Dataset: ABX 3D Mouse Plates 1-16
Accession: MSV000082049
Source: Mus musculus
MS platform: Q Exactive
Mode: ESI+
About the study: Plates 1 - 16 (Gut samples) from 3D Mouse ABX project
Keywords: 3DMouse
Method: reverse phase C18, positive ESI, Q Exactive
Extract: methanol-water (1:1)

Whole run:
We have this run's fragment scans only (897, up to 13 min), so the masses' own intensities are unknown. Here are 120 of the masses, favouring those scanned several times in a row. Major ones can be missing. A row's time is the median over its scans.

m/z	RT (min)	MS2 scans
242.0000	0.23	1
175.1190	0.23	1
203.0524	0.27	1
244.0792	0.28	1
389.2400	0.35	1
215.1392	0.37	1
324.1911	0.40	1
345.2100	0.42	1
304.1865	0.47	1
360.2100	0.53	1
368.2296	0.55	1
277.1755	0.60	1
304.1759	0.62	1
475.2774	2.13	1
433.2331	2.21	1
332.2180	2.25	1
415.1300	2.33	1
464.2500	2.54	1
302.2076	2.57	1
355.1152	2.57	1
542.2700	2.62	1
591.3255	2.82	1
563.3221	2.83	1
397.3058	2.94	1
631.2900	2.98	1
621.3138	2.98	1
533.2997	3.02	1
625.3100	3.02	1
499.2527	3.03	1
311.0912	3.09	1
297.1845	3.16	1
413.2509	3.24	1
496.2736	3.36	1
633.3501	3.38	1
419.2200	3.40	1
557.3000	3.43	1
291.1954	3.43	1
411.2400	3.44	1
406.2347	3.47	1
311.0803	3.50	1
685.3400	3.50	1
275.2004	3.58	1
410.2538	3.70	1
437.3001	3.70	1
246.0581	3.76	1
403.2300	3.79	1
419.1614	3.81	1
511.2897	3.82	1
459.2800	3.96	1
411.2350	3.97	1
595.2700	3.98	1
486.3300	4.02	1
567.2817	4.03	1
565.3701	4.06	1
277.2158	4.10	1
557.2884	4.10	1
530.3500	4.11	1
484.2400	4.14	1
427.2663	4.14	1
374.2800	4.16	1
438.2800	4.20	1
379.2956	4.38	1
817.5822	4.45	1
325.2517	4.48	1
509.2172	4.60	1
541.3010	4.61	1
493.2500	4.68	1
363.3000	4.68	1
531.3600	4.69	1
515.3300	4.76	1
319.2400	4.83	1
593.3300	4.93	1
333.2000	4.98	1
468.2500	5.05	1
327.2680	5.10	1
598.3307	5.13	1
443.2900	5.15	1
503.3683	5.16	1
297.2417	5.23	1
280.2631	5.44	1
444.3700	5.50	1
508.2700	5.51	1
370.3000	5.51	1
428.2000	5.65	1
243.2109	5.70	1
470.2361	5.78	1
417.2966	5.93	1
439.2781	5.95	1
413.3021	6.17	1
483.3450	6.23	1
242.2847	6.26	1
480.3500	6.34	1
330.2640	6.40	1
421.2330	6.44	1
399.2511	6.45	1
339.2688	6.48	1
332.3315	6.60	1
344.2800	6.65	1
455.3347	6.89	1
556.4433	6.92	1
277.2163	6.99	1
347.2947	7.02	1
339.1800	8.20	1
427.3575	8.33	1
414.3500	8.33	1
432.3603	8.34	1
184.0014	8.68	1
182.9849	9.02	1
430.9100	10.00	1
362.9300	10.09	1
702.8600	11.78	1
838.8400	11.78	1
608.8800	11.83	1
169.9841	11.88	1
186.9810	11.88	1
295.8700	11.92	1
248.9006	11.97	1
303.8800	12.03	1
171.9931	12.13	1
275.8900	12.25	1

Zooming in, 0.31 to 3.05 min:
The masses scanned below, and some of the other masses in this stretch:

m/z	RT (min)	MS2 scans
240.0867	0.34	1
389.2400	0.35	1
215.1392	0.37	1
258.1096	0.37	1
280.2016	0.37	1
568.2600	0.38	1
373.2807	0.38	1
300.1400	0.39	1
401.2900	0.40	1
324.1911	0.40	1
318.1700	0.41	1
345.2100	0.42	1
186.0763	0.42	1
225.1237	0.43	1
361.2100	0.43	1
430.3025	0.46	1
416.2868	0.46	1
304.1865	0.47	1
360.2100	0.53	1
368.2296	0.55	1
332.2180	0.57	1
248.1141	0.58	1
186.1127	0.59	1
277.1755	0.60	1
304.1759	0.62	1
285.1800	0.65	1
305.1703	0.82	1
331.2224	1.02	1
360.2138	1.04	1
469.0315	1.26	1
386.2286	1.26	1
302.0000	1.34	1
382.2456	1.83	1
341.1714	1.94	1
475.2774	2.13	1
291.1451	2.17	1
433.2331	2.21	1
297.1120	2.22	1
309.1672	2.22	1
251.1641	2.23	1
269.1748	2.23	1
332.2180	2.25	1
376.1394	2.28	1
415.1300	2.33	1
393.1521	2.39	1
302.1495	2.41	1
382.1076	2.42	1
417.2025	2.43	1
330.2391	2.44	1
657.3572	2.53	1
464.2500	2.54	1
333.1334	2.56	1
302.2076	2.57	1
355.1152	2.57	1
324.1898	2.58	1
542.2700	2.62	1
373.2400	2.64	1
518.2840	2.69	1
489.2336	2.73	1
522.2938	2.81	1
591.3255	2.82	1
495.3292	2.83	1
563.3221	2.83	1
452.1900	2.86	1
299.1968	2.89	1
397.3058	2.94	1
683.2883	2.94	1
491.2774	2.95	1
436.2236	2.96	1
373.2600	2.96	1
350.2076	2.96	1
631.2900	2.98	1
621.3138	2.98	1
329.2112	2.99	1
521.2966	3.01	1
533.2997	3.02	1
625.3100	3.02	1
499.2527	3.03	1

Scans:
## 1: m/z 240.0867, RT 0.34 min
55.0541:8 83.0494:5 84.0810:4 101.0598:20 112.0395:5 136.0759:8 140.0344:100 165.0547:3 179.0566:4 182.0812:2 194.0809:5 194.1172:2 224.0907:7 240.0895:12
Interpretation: C11H14NO5+; most likely C11H13NO5 as [M+H]+. No structure assigned. Likely class: Pyridines and derivatives.
Peaks: 240.0895 C11H14NO5+ (precursor); 194.0809 C10H12NO3+ loss of CH2O2; 140.0344 C6H6NO3+; 136.0759 C8H10NO+; 112.0395 C5H6NO2+; 101.0598 C5H9O2+; 83.0494 C5H7O+; 55.0541 C4H7+

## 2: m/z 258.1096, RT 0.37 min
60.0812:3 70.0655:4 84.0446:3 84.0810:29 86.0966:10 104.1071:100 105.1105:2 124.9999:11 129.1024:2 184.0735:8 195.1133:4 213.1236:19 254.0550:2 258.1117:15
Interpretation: The ion is C8H21NO6P+. Likely class: Glycerophospholipids.
Peaks: 258.1117 C8H21NO6P+ (precursor); 184.0735 C5H15NO4P+ loss of C3H6O2; 124.9999 C2H6O4P+; 104.1071 C5H14NO+; 86.0966 C5H12N+; 84.0810 C5H10N+

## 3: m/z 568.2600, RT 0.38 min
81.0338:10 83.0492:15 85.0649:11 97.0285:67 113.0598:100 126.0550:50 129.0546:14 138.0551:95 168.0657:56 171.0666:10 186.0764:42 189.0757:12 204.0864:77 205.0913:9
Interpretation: Best ion formula, uncertain: C24H42NO14+. Likely class: Organooxygen compounds.
Peaks: 204.0864 C8H14NO5+; 189.0757 C8H13O5+; 186.0764 C8H12NO4+; 168.0657 C8H10NO3+; 138.0551 C7H8NO2+; 129.0546 C6H9O3+; 126.0550 C6H8NO2+; 113.0598 C6H9O2+; 97.0285 C5H5O2+; 85.0649 C5H9O+; 83.0492 C5H7O+; 81.0338 C5H5O+

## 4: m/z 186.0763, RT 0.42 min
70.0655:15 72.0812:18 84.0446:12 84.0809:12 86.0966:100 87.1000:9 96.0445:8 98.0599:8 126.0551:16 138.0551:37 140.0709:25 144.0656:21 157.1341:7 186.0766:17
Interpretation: The ion is C8H12NO4+.
Peaks: 186.0766 C8H12NO4+ (precursor); 144.0656 C6H10NO3+ loss of C2H2O; 140.0709 C7H10NO2+ loss of CH2O2; 138.0551 C7H8NO2+ loss of CH4O2; 126.0551 C6H8NO2+ loss of C2H4O2; 98.0599 C5H8NO+ loss of C3H4O3; 96.0445 C5H6NO+ loss of C3H6O3; 86.0966 C5H12N+ loss of C3O4; 84.0809 C5H10N+; 84.0446 C4H6NO+; 72.0812 C4H10N+; 70.0655 C4H8N+

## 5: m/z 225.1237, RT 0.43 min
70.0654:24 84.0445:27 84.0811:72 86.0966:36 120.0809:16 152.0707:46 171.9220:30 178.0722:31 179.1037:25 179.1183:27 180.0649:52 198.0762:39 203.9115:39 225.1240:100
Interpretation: The ion is C11H17N2O3+.
Peaks: 225.1240 C11H17N2O3+ (precursor); 180.0649 C9H10NO3+ loss of C2H7N; 179.1183 C10H15N2O+ loss of CH2O2; 152.0707 C8H10NO2+ loss of C3H7NO; 120.0809 C8H10N+; 86.0966 C5H12N+; 84.0811 C5H10N+; 84.0445 C4H6NO+; 70.0654 C4H8N+

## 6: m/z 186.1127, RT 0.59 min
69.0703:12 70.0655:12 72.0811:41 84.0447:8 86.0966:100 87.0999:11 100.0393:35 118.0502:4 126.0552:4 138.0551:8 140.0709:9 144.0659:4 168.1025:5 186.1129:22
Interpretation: The ion is C9H16NO3+.
Peaks: 186.1129 C9H16NO3+ (precursor); 168.1025 C9H14NO2+ loss of H2O; 144.0659 C6H10NO3+ loss of C3H6; 140.0709 C7H10NO2+ loss of C2H6O; 138.0551 C7H8NO2+; 126.0552 C6H8NO2+ loss of C3H8O; 100.0393 C4H6NO2+ loss of C5H10O; 86.0966 C5H12N+; 84.0447 C4H6NO+; 72.0811 C4H10N+; 70.0655 C4H8N+; 69.0703 C5H9+

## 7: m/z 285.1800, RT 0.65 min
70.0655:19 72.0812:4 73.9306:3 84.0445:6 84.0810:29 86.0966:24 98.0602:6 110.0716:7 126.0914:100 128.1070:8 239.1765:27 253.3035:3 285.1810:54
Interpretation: C14H25N2O4+; most likely C14H24N2O4 as [M+H]+. No structure assigned. Likely class: Carboxylic acids and derivatives.
Possible structures for C14H24N2O4 [M+H]+ (probability): 15% CCC(C)C(NC(=O)C1CCCN(C(C)=O)C1)C(=O)O; 85% something else
Peaks: 285.1810 C14H25N2O4+ (precursor); 239.1765 C13H23N2O2+ loss of CH2O2; 128.1070 C7H14NO+; 126.0914 C7H12NO+; 98.0602 C5H8NO+; 86.0966 C5H12N+; 84.0810 C5H10N+; 84.0445 C4H6NO+; 70.0655 C4H8N+

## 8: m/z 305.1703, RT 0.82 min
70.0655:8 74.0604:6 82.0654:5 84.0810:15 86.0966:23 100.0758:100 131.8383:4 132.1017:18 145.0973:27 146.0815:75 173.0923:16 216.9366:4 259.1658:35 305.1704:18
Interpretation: C13H25N2O6+; most likely C13H24N2O6 as [M+H]+. No structure assigned. Likely class: Carboxylic acids and derivatives.
Possible structures for C13H24N2O6 [M+H]+ (probability): 5% CCC(C)C(NC(=O)C(NC(C)C(=O)O)C(C)O)C(=O)O (in silico); 5% CCC(C)C(NC(=O)C(C)NC(C(=O)O)C(C)O)C(=O)O (in silico); 90% something else
Peaks: 305.1704 C13H25N2O6+ (precursor); 259.1658 C12H23N2O4+ loss of CH2O2; 173.0923 C7H13N2O3+; 146.0815 C6H12NO3+; 145.0973 C6H13N2O2+; 132.1017 C6H14NO2+; 100.0758 C5H10NO+; 86.0966 C5H12N+; 84.0810 C5H10N+; 82.0654 C5H8N+; 74.0604 C3H8NO+; 70.0655 C4H8N+

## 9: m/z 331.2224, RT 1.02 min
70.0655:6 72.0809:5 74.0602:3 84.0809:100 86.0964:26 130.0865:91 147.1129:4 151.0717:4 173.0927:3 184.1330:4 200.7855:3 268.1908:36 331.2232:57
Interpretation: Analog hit: Lys-C8:0 | CCCCCCCC(=O)NC(CCCCN)C(=O)O | [M+H]+ | delta +58.0055 | +C2H2O2. Formula C16H30N2O5, [M+H]+. The link is tentative.
Peaks: 331.2232 C16H31N2O5+ (precursor); 268.1908 C15H26NO3+ loss of CH5NO2; 184.1330 C10H18NO2+; 147.1129 C6H15N2O2+; 130.0865 C6H12NO2+; 86.0964 C5H12N+; 84.0809 C5H10N+; 72.0809 C4H10N+; 70.0655 C4H8N+

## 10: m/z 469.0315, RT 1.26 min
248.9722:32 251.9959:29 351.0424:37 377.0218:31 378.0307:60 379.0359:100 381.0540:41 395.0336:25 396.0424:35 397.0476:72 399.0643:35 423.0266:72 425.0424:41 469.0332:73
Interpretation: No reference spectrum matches. No confident formula. Losses from the precursor: CO2 to 425.0424, CH2O2 to 423.0266.

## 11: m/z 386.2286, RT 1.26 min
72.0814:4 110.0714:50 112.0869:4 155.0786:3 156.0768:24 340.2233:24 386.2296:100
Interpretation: Best ion formula, uncertain: C18H32N3O6+. Likely class: Carboxylic acids and derivatives.
Peaks: 386.2296 C18H32N3O6+ (precursor); 340.2233 C17H30N3O4+ loss of CH2O2; 156.0768 C6H10N3O2+; 112.0869 C5H10N3+; 110.0714 C5H8N3+; 72.0814 C4H10N+

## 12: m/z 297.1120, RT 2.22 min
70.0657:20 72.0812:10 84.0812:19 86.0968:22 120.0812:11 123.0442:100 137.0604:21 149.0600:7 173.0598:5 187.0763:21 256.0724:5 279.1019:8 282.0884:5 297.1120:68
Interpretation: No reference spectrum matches. No confident formula. Low-mass fragments fit 137.0604 C8H9O2+, 123.0442 C7H7O2+, 120.0812 C8H10N+, 86.0968 C5H12N+, 84.0812 C5H10N+, 72.0812 C4H10N+, 70.0657 C4H8N+. Often a marker: 86.0968 (leucine or isoleucine immonium), 84.0812 (lysine or pipecolate immonium), 70.0657 (proline immonium); isomers are possible.

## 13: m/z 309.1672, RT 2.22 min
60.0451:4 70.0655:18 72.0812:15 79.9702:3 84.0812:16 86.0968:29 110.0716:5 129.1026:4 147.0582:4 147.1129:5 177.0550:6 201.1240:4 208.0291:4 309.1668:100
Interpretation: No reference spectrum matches. Formula candidates: C13H21N6O3+, score 0.26. Low-mass fragments fit 147.1129 C6H15N2O2+, 129.1026 C6H13N2O+, 110.0716 C5H8N3+, 86.0968 C5H12N+, 84.0812 C5H10N+, 72.0812 C4H10N+, 70.0655 C4H8N+, 60.0451 C2H6NO+. Often a marker: 110.0716 (histidine immonium), 86.0968 (leucine or isoleucine immonium), 84.0812 (lysine or pipecolate immonium); isomers are possible.

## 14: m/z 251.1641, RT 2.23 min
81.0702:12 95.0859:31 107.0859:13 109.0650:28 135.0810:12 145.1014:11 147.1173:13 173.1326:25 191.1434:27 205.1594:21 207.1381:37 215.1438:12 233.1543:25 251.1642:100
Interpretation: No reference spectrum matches. No confident formula. Losses from the precursor: H2O to 233.1543, 2 H2O to 215.1438, CH2O2 to 205.1594, C2H4O2 to 191.1434. Low-mass fragments fit 173.1326 C13H17+, 147.1173 C11H15+, 145.1014 C11H13+, 135.0810 C9H11O+, 109.0650 C7H9O+, 107.0859 C8H11+, 95.0859 C7H11+, 81.0702 C6H9+.

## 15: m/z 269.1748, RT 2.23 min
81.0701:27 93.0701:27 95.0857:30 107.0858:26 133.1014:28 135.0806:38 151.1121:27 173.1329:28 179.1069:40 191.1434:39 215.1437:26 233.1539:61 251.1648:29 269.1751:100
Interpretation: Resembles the [M+H]+ spectrum of Verrucarol (CC1=CC2OC3CC(O)C(C)(C2(CO)CC1)C31CO1, m/z 267.1591); the precursor differs by +H2. That gives C15H24O4 ([M+H]+). The formula is firmer than the structure.
Peaks: 269.1751 C15H25O4+ (precursor); 251.1648 C15H23O3+ loss of H2O; 233.1539 C15H21O2+ loss of 2 H2O; 215.1437 C15H19O+ loss of 3 H2O; 191.1434 C13H19O+ loss of C2H6O3; 173.1329 C13H17+; 135.0806 C9H11O+; 133.1014 C10H13+; 107.0858 C8H11+; 95.0857 C7H11+; 93.0701 C7H9+; 81.0701 C6H9+

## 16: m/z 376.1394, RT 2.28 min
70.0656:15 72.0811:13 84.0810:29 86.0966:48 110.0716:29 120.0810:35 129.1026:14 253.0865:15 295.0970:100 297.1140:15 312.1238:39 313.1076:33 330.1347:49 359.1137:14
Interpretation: The ion is C19H22NO7+.
Peaks: 359.1137 C19H19O7+ loss of NH3; 330.1347 C18H20NO5+ loss of CH2O2; 313.1076 C18H17O5+ loss of CH5NO2; 312.1238 C18H18NO4+ loss of CH2O2 + H2O; 297.1140 C18H17O4+ loss of CH5NO3; 295.0970 C18H15O4+; 253.0865 C16H13O3+; 120.0810 C8H10N+; 86.0966 C5H12N+; 84.0810 C5H10N+; 72.0811 C4H10N+; 70.0656 C4H8N+

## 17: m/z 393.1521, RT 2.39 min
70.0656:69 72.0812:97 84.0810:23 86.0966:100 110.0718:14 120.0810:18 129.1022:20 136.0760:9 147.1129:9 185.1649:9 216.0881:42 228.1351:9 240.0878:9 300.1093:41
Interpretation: Tentatively COC(=O)NC(C(=O)OC)C(O)Cc1c(C)nc2n(C)c3nc[nH]c3c(=O)n12 (C16H20N6O6, [M+H]+). Likely class: Carboxylic acids and derivatives. A better scan would help confirm this.
Possible structures for C16H20N6O6 [M+H]+ (probability): 58% COC(=O)NC(C(=O)OC)C(O)Cc1c(C)nc2n(C)c3nc[nH]c3c(=O)n12; 42% something else
Peaks: 300.1093 C14H14N5O3+ loss of C2H7NO3; 228.1351 C10H18N3O3+; 216.0881 C10H10N5O+; 147.1129 C6H15N2O2+; 136.0760 C8H10NO+; 129.1022 C6H13N2O+; 120.0810 C8H10N+; 110.0718 C5H8N3+; 86.0966 C5H12N+; 84.0810 C5H10N+; 72.0812 C4H10N+; 70.0656 C4H8N+

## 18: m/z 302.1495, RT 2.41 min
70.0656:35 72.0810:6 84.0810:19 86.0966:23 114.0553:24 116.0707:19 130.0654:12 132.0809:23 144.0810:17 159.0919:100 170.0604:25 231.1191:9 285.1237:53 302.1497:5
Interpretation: The ion is C16H20N3O3+. Likely class: Carboxylic acids and derivatives.
Peaks: 302.1497 C16H20N3O3+ (precursor); 285.1237 C16H17N2O3+ loss of NH3; 170.0604 C11H8NO+; 159.0919 C10H11N2+; 144.0810 C10H10N+; 132.0809 C9H10N+; 130.0654 C9H8N+; 116.0707 C5H10NO2+; 114.0553 C5H8NO2+; 86.0966 C5H12N+; 84.0810 C5H10N+; 72.0810 C4H10N+; 70.0656 C4H8N+

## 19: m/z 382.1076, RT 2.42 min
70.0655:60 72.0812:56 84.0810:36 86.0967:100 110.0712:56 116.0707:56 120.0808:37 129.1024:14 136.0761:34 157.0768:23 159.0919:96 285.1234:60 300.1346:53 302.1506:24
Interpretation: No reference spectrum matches. Formula candidates: C16H20N3O6S+, score 0.16. Losses from the precursor: SO3 to 302.1506. Low-mass fragments fit 159.0919 C10H11N2+, 157.0768 C10H9N2+, 136.0761 C8H10NO+, 129.1024 C6H13N2O+, 120.0808 C8H10N+, 116.0707 C5H10NO2+, 110.0712 C5H8N3+, 86.0967 C5H12N+, 84.0810 C5H10N+, 72.0812 C4H10N+, 70.0655 C4H8N+. Often a marker: 159.0919 (tryptophan immonium), 136.0761 (tyrosine immonium), 120.0808 (phenylalanine immonium); isomers are possible.

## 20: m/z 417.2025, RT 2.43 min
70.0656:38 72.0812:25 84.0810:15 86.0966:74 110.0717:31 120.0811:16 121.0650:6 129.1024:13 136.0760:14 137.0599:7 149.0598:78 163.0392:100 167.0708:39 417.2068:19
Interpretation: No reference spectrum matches. Formula candidates: C22H29N2O6+, score 0.68. If right, neutral C22H28N2O6, [M+H]+. Under C22H29N2O6+: fragment formulas: 167.0708 C9H11O3+, 163.0392 C9H7O3+, 149.0598 C9H9O2+, 137.0599 C8H9O2+, 136.0760 C8H10NO+, 129.1024 C6H13N2O+, 121.0650 C8H9O+, 120.0811 C8H10N+, 86.0966 C5H12N+, 84.0810 C5H10N+, 72.0812 C4H10N+, 70.0656 C4H8N+.

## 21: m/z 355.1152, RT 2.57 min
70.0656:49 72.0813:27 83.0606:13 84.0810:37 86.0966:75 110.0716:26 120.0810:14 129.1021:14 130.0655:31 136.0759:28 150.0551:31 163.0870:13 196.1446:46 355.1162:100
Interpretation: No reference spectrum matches. No confident formula. Low-mass fragments fit 136.0759 C8H10NO+, 130.0655 C9H8N+, 120.0810 C8H10N+, 110.0716 C5H8N3+, 86.0966 C5H12N+, 84.0810 C5H10N+, 83.0606 C4H7N2+, 72.0813 C4H10N+, 70.0656 C4H8N+. Often a marker: 136.0759 (tyrosine immonium), 130.0655 (indole methylene), 120.0810 (phenylalanine immonium); isomers are possible.

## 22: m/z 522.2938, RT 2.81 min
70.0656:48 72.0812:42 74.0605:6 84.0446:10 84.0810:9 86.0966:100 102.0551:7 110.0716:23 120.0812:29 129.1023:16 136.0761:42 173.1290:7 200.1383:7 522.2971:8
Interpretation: C25H40N5O7+; most likely C25H39N5O7 as [M+H]+. No structure assigned.
Peaks: 522.2971 C25H40N5O7+ (precursor); 173.1290 C8H17N2O2+; 136.0761 C8H10NO+; 129.1023 C6H13N2O+; 120.0812 C8H10N+; 110.0716 C5H8N3+; 102.0551 C4H8NO2+; 86.0966 C5H12N+; 84.0810 C5H10N+; 84.0446 C4H6NO+; 74.0605 C3H8NO+; 72.0812 C4H10N+; 70.0656 C4H8N+

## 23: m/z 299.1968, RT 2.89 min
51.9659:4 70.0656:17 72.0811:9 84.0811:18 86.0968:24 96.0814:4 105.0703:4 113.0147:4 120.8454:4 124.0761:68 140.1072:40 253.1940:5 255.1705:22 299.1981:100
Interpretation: Best ion formula, uncertain: C15H27N2O4+. Another ion of the same compound would help confirm this.
Peaks: 299.1981 C15H27N2O4+ (precursor); 255.1705 C13H23N2O3+ loss of C2H4O; 140.1072 C8H14NO+; 124.0761 C7H10NO+; 105.0703 C8H9+; 96.0814 C6H10N+; 86.0968 C5H12N+; 84.0811 C5H10N+; 72.0811 C4H10N+; 70.0656 C4H8N+

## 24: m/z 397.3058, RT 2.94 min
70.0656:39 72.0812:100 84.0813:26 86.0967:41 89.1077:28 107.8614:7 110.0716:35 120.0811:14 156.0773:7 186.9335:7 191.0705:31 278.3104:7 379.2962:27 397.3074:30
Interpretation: Best ion formula, uncertain: C22H41N2O4+.
Peaks: 397.3074 C22H41N2O4+ (precursor); 379.2962 C22H39N2O3+ loss of H2O; 191.0705 C11H11O3+; 120.0811 C8H10N+; 89.1077 C4H13N2+; 86.0967 C5H12N+; 84.0813 C5H10N+; 72.0812 C4H10N+; 70.0656 C4H8N+

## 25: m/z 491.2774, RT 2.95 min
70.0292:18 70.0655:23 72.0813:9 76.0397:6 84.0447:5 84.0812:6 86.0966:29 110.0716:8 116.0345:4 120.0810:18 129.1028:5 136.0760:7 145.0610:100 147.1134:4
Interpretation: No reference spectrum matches. No confident formula. Low-mass fragments fit 145.0610 C5H9N2O3+, 136.0760 C8H10NO+, 120.0810 C8H10N+, 110.0716 C5H8N3+, 86.0966 C5H12N+, 84.0812 C5H10N+, 76.0397 C2H6NO2+, 72.0813 C4H10N+, 70.0655 C4H8N+, 70.0292 C3H4NO+. Often a marker: 120.0810 (phenylalanine immonium), 86.0966 (leucine or isoleucine immonium), 70.0655 (proline immonium); isomers are possible.

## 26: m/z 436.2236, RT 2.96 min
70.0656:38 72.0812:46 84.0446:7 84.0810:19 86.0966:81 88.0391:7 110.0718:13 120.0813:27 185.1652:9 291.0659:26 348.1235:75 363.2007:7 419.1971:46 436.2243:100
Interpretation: C25H30N3O4+; most likely C25H29N3O4 as [M+H]+. No structure assigned. A better scan would help confirm this.
Possible structures for C25H29N3O4 [M+H]+ (probability): 17% Cadabicine, O=C1C=Cc2ccc(O)c(c2)Oc2ccc(cc2)C=CC(=O)NCCCNCCCCN1; 5% O=C1C=Cc2ccc(cc2)Oc2cc(ccc2O)C=CC(=O)NCCCNCCCCN1 (in silico); 78% something else
Peaks: 436.2243 C25H30N3O4+ (precursor); 419.1971 C25H27N2O4+ loss of NH3; 348.1235 C21H18NO4+ loss of C4H12N2; 291.0659 C18H11O4+; 185.1652 C10H21N2O+; 120.0813 C8H10N+; 110.0718 C5H8N3+; 88.0391 C3H6NO2+; 86.0966 C5H12N+; 84.0810 C5H10N+; 84.0446 C4H6NO+; 72.0812 C4H10N+; 70.0656 C4H8N+

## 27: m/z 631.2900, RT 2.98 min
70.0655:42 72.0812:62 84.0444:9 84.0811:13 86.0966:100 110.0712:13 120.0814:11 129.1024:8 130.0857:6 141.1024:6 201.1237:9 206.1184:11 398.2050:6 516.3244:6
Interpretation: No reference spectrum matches. No confident formula. Low-mass fragments fit 141.1024 C7H13N2O+, 129.1024 C6H13N2O+, 120.0814 C8H10N+, 110.0712 C5H8N3+, 86.0966 C5H12N+, 84.0811 C5H10N+, 84.0444 C4H6NO+, 72.0812 C4H10N+, 70.0655 C4H8N+. Often a marker: 86.0966 (leucine or isoleucine immonium), 70.0655 (proline immonium); isomers are possible.

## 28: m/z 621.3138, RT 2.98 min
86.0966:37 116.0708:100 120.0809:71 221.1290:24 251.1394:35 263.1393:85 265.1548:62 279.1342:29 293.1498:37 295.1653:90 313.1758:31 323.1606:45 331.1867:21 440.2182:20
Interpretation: The ion is C30H45N4O10+.
Peaks: 440.2182 C24H30N3O5+; 331.1867 C15H27N2O6+; 323.1606 C16H23N2O5+; 313.1758 C15H25N2O5+; 295.1653 C15H23N2O4+; 293.1498 C15H21N2O4+; 279.1342 C14H19N2O4+; 265.1548 C14H21N2O3+; 263.1393 C14H19N2O3+; 251.1394 C13H19N2O3+; 221.1290 C12H17N2O2+; 120.0809 C8H10N+; 116.0708 C5H10NO2+; 86.0966 C5H12N+

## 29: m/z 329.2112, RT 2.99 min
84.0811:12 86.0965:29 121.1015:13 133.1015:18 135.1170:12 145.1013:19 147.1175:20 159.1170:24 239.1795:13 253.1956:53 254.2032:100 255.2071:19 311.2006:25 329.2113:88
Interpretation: Formula only (level 4): ion C21H29O3+; adduct uncertain.
Peaks: 329.2113 C21H29O3+ (precursor); 311.2006 C21H27O2+ loss of H2O; 254.2032 C19H26+•; 253.1956 C19H25+ loss of C2H4O3; 239.1795 C18H23+ loss of C3H6O3; 159.1170 C12H15+; 147.1175 C11H15+; 145.1013 C11H13+; 135.1170 C10H15+; 133.1015 C10H13+; 121.1015 C9H13+

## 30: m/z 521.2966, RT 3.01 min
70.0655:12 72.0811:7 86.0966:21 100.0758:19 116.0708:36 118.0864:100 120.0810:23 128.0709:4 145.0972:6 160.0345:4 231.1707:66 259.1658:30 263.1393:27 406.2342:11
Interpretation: C26H41N4O7+; most likely C26H40N4O7 as [M+H]+. No structure assigned. Likely class: Carboxylic acids and derivatives.
Peaks: 406.2342 C21H32N3O5+; 263.1393 C14H19N2O3+; 259.1658 C12H23N2O4+; 231.1707 C11H23N2O3+; 145.0972 C6H13N2O2+; 128.0709 C6H10NO2+; 120.0810 C8H10N+; 118.0864 C5H12NO2+; 116.0708 C5H10NO2+; 100.0758 C5H10NO+; 86.0966 C5H12N+; 72.0811 C4H10N+; 70.0655 C4H8N+

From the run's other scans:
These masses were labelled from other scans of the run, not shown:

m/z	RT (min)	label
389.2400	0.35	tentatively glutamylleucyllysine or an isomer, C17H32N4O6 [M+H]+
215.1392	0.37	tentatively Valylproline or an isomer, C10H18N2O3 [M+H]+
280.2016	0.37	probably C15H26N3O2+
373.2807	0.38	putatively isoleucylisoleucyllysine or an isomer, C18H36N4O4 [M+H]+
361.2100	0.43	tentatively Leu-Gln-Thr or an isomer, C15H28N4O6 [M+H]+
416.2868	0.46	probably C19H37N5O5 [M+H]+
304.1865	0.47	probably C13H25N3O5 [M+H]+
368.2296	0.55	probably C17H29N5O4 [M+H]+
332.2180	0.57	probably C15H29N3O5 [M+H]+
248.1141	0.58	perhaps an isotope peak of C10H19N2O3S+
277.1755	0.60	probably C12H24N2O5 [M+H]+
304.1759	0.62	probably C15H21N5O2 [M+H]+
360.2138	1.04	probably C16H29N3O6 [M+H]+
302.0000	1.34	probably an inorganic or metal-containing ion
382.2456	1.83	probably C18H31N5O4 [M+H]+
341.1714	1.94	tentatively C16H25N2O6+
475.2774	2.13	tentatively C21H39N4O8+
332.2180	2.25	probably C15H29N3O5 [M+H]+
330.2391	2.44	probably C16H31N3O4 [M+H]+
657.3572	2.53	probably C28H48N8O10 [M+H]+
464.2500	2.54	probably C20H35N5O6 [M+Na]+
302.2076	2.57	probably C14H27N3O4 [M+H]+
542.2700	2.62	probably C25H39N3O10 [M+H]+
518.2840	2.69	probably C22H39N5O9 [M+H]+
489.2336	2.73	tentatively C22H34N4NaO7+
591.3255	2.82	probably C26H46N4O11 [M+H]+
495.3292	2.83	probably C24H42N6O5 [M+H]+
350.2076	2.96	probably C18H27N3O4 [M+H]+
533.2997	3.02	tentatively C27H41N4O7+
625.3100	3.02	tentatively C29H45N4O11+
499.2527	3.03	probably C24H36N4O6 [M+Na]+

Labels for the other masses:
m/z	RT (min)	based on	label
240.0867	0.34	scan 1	probably C11H13NO5 [M+H]+
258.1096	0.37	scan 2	C8H21NO6P+
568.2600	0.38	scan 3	tentatively C24H42NO14+
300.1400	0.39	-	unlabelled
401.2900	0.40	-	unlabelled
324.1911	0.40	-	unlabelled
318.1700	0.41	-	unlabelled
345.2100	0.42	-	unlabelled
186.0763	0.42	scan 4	C8H12NO4+
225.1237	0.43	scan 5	C11H17N2O3+
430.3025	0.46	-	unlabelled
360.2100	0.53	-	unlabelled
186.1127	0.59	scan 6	C9H16NO3+
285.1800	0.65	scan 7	probably C14H24N2O4 [M+H]+
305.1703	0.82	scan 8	probably C13H24N2O6 [M+H]+
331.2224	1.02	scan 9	probably C16H30N2O5 [M+H]+
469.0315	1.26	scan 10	unlabelled
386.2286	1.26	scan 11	tentatively C18H32N3O6+
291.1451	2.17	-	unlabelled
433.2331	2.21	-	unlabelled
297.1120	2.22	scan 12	unlabelled
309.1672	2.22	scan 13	unlabelled
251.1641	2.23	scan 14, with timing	probably [M+H-H2O]+ of the molecule that gives 269.1748 (C15H24O4)
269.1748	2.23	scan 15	probably C15H24O4 [M+H]+
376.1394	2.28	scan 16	C19H22NO7+
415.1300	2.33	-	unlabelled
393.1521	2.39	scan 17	tentatively COC(=O)NC(C(=O)OC)C(O)Cc1c(C)nc2n(C)c3nc[nH]c3c(=O)n12, C16H20N6O6 [M+H]+
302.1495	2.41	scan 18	C16H20N3O3+
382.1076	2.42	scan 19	unlabelled
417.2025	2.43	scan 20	unlabelled
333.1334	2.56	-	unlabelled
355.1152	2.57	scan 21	unlabelled
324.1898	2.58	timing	probably [M+Na]+ of the molecule that gives 302.2076 (C14H27N3O4)
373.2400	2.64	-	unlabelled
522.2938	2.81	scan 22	probably C25H39N5O7 [M+H]+
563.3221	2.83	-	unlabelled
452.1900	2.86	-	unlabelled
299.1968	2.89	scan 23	tentatively C15H27N2O4+
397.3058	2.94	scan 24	tentatively C22H41N2O4+
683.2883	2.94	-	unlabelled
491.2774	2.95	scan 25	unlabelled
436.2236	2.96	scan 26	probably C25H29N3O4 [M+H]+
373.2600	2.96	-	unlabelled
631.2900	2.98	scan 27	unlabelled
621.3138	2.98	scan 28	C30H45N4O10+
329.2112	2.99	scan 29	C21H29O3+
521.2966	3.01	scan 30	probably C26H40N4O7 [M+H]+

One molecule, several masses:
- At 2.23 min, 2 masses probably come from one molecule, C15H24O4: 269.1748 [M+H]+ and 251.1641 [M+H-H2O]+.
- At 2.57 min, 2 masses probably come from one molecule, C14H27N3O4: 302.2076 [M+H]+ and 324.1898 [M+Na]+.